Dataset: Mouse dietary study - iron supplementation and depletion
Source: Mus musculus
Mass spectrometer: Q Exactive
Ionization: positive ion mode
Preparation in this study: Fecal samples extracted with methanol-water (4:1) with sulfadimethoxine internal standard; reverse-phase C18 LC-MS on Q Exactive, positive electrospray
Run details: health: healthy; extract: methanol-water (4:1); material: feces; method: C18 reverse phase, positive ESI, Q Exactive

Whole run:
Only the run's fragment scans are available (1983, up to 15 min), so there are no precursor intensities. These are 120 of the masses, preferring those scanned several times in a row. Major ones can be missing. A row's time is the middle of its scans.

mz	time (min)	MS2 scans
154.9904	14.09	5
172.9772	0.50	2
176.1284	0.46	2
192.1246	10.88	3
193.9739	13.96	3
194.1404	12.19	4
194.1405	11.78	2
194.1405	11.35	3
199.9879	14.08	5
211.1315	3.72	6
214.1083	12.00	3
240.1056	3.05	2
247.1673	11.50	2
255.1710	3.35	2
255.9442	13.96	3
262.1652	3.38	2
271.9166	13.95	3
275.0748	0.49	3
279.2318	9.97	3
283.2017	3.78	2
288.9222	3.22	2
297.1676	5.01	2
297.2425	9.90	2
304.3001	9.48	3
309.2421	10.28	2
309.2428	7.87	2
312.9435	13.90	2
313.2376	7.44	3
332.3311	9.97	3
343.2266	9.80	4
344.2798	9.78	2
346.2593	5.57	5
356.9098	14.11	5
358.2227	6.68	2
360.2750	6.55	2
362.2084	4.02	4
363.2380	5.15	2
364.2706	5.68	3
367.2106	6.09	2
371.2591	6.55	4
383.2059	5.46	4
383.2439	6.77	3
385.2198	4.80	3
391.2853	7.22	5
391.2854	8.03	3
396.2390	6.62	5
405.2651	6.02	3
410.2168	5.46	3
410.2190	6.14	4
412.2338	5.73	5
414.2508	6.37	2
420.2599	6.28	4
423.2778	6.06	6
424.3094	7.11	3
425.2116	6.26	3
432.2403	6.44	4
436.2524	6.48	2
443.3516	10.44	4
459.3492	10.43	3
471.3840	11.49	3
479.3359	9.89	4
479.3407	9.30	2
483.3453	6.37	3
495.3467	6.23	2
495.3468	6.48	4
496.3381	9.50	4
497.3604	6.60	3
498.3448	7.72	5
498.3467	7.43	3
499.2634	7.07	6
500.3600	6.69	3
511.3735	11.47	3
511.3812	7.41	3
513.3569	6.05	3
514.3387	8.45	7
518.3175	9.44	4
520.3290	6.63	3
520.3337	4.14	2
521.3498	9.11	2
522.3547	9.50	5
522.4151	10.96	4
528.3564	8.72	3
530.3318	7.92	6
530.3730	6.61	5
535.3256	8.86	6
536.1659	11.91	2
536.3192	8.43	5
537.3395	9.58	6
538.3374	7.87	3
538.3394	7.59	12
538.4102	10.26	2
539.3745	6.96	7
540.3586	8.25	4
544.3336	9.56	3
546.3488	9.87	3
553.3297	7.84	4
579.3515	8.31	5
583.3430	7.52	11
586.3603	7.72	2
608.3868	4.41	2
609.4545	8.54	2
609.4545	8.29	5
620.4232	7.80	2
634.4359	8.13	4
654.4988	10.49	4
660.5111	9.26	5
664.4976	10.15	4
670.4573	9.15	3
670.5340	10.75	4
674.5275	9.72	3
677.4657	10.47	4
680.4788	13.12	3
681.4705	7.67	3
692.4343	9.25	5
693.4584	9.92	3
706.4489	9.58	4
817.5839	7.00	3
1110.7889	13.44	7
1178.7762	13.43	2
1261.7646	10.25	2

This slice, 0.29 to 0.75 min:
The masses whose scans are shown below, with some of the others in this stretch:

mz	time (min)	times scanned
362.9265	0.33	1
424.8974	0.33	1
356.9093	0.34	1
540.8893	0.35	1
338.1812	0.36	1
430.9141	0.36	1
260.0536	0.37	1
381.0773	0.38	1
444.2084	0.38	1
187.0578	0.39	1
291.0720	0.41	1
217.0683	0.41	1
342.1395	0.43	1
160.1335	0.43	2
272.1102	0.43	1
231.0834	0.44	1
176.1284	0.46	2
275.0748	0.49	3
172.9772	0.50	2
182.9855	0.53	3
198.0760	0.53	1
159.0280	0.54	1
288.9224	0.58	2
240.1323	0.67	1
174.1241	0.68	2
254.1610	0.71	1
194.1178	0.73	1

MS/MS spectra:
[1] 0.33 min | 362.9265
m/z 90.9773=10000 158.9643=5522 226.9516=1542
Reads as salt cluster ion.

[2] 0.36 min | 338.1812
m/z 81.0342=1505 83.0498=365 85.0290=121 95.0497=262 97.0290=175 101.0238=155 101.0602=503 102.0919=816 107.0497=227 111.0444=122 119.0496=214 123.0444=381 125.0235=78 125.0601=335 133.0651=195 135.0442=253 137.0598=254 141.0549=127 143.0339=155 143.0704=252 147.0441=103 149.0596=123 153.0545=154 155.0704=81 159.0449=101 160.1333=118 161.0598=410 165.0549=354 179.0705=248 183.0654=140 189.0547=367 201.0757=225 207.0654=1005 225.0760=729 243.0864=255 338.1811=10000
Small ions: 102.0919 C5H12NO+, 101.0602 C5H9O2+, 95.0497 C6H7O+, 83.0498 C5H7O+, 81.0342 C5H5O+. No confident formula. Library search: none.

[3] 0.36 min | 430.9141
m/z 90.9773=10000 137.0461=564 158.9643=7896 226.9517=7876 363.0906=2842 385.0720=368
Reads as salt cluster ion.

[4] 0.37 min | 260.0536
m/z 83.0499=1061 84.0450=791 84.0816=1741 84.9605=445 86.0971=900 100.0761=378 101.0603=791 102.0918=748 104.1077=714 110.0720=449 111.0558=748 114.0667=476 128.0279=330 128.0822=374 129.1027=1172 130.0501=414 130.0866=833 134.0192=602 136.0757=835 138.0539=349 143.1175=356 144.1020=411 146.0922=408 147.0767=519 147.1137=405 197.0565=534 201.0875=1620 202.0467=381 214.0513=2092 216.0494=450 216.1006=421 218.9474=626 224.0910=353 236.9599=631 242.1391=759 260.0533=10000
Small ions: 111.0558 C5H7N2O+, 104.1077 C5H14NO+, 101.0603 C5H9O2+, 84.0450 C4H6NO+, 83.0499 C5H7O+. Commonly read as 104.1077 (choline), 84.0450 (glutamate or glutamine fragment), though other structures fit. No confident formula. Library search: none.

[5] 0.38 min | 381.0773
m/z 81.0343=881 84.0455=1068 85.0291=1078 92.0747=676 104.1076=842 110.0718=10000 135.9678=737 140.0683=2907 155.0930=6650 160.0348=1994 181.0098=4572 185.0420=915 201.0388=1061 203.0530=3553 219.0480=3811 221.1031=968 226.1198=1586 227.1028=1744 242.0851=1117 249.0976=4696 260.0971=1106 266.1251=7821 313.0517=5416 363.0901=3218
Small ions: 155.0930 C6H11N4O+, 104.1076 C5H14NO+, 85.0291 C4H5O2+, 84.0455 C4H6NO+, 81.0343 C5H5O+. No confident formula. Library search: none.

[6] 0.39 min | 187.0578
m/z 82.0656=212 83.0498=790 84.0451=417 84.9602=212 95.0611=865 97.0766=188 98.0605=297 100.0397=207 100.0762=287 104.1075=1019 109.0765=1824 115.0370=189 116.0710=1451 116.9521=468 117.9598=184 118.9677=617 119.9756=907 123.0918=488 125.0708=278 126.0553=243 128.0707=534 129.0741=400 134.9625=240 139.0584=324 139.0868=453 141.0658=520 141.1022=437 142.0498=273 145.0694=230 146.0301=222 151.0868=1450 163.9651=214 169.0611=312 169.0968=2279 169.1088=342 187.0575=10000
Tentative composition C6H12NaO5+. This scan alone may not settle the call.

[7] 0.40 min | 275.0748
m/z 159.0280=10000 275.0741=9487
Candidate ion formulas, none certain: C9H16NaO8+, score 0.11. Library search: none.

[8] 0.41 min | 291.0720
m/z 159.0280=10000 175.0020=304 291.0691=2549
[M+Na]+ of C10H12N4O5, probably Inosine, O=c1nc[nH]c2c1ncn2C1OC(CO)C(O)C1O.
Ranked candidates for C10H12N4O5 [M+Na]+: Inosine, O=c1nc[nH]c2c1ncn2C1OC(CO)C(O)C1O: 0.78; O=C1N=CN=C2C1C=NN2C1OC(CO)C(O)C1O: 0.04; not listed: 0.18

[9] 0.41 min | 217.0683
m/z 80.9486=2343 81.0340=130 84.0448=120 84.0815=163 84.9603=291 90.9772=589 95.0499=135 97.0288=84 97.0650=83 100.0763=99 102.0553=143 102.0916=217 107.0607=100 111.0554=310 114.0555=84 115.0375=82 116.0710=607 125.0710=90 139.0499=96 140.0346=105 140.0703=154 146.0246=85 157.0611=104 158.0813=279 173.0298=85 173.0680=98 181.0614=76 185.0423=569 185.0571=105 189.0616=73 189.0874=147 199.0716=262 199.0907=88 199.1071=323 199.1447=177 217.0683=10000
Mass differences fit CH4O to 185.0423. Tentative composition C7H14NaO6+. This scan alone may not settle the call.

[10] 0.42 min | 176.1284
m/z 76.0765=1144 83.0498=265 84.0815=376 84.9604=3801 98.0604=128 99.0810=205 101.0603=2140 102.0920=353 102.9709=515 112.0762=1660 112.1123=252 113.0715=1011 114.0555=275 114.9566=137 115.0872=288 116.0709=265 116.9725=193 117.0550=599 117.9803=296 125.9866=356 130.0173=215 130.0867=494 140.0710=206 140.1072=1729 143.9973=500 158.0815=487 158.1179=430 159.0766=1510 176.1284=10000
Mass differences fit H2O to 158.1179, 2 H2O to 140.1072, C2H6O to 130.0867, C3H9N to 117.0550. Assigned product ions: 140.1072 C8H14NO+, 130.0867 C6H12NO2+, 117.0550 C5H9O3+, 112.0762 C6H10NO+, 101.0603 C5H9O2+, 76.0765 C3H10NO+. Likely formula C8H17NO3 ([M+H]+, ion C8H18NO3+).
Ranked candidates for C8H17NO3 [M+H]+: 5-(3-hydroxypropylamino)pentanoic acid, O=C(O)CCCCNCCCO: 0.15; not listed: 0.85

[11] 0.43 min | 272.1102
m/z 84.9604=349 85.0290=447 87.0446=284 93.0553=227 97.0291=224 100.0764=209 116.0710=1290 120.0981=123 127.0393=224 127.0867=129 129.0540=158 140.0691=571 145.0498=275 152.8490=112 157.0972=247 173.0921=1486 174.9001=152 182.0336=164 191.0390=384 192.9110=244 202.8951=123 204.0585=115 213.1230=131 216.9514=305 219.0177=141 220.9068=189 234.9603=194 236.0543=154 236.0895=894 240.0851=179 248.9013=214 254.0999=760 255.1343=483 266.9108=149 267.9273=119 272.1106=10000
Mass differences fit H2O to 254.0999, CH4O to 240.0851, 2 H2O to 236.0895, C5H8O4 to 140.0691. Likely formula C10H19NO6 ([M+Na]+, ion C10H19NNaO6+). Another ion of the same compound would help confirm this.

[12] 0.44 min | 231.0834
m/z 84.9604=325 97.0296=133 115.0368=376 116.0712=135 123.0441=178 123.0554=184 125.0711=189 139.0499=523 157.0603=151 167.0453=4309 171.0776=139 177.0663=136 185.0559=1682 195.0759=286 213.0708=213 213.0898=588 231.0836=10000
Tentative composition C8H16NaO6+. This spectrum alone may not be enough to confirm it.

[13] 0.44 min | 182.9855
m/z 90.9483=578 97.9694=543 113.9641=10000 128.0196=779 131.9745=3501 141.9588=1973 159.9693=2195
Reads as inorganic or metal-containing ion.

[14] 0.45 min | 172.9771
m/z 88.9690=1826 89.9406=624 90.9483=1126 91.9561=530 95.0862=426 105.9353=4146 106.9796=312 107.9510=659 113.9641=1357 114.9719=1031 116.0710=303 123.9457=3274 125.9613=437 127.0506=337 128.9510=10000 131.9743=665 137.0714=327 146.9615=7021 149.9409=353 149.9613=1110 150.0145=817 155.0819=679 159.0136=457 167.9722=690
Reads as inorganic or metal-containing ion.

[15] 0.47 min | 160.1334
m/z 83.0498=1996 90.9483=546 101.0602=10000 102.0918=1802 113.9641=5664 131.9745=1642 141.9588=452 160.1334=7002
Mass differences fit C3H9N to 101.0602. Fragment formulas: 102.0918 C5H12NO+, 101.0602 C5H9O2+, 83.0498 C5H7O+. Tentative composition C8H18NO2+.
Ranked candidates for C8H18NO2 [M]+: (2-hydroxy-4-oxopentyl)-trimethylazanium, CC(=O)CC(O)C[N+](C)(C)C: 0.41; not listed: 0.59

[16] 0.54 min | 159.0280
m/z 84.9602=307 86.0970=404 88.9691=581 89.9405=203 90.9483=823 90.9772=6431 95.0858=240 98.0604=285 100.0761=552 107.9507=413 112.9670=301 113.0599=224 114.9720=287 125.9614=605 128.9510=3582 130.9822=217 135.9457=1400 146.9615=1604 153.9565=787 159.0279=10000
Reads as inorganic or metal-containing ion.

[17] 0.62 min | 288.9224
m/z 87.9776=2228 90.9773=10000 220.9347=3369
Reads as inorganic or metal-containing ion. This scan alone may not settle the call.

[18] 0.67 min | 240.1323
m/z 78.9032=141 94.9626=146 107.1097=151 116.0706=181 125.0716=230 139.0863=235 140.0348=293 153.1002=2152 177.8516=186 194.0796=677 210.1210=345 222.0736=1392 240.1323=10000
Small ions: 116.0706 C5H10NO2+. No confident formula. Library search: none.

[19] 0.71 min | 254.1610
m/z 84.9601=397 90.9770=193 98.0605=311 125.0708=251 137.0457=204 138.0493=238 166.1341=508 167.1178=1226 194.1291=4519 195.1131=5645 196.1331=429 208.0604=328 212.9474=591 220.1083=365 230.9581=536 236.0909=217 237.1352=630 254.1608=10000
Mass differences fit NH3 to 237.1352. Tentatively Verpacamide A, NC(N)=NCCCC1NC(=O)C2CCCN2C1=O or a related isomer (C11H19N5O2, [M+H]+).

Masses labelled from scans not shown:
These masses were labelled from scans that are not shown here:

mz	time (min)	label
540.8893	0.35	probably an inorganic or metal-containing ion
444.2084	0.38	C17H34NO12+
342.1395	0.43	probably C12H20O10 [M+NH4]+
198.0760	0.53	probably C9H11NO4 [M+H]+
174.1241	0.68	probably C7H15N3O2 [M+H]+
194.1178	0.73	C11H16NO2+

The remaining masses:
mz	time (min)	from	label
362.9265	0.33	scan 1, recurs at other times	probably a salt cluster ion (perhaps background, or a peak's tail)
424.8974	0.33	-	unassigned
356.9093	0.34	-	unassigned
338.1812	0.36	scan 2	unassigned
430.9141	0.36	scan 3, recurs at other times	probably a salt cluster ion (perhaps background, or a peak's tail)
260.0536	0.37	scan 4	unassigned
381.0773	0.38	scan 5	unassigned
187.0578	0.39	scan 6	tentatively C6H12NaO5+
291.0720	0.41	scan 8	likely Inosine, C10H12N4O5 [M+Na]+
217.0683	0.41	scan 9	tentatively C7H14NaO6+
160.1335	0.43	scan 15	tentatively C8H18NO2+
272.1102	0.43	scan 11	probably C10H19NO6 [M+Na]+
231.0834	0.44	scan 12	tentatively C8H16NaO6+
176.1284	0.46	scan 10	probably C8H17NO3 [M+H]+
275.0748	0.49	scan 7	unassigned
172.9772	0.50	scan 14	probably an inorganic or metal-containing ion
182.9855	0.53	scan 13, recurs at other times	probably an inorganic or metal-containing ion (perhaps background, or a peak's tail)
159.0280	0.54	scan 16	probably an inorganic or metal-containing ion
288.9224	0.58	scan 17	probably an inorganic or metal-containing ion
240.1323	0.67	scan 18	unassigned
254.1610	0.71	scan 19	tentatively Verpacamide A or an isomer, C11H19N5O2 [M+H]+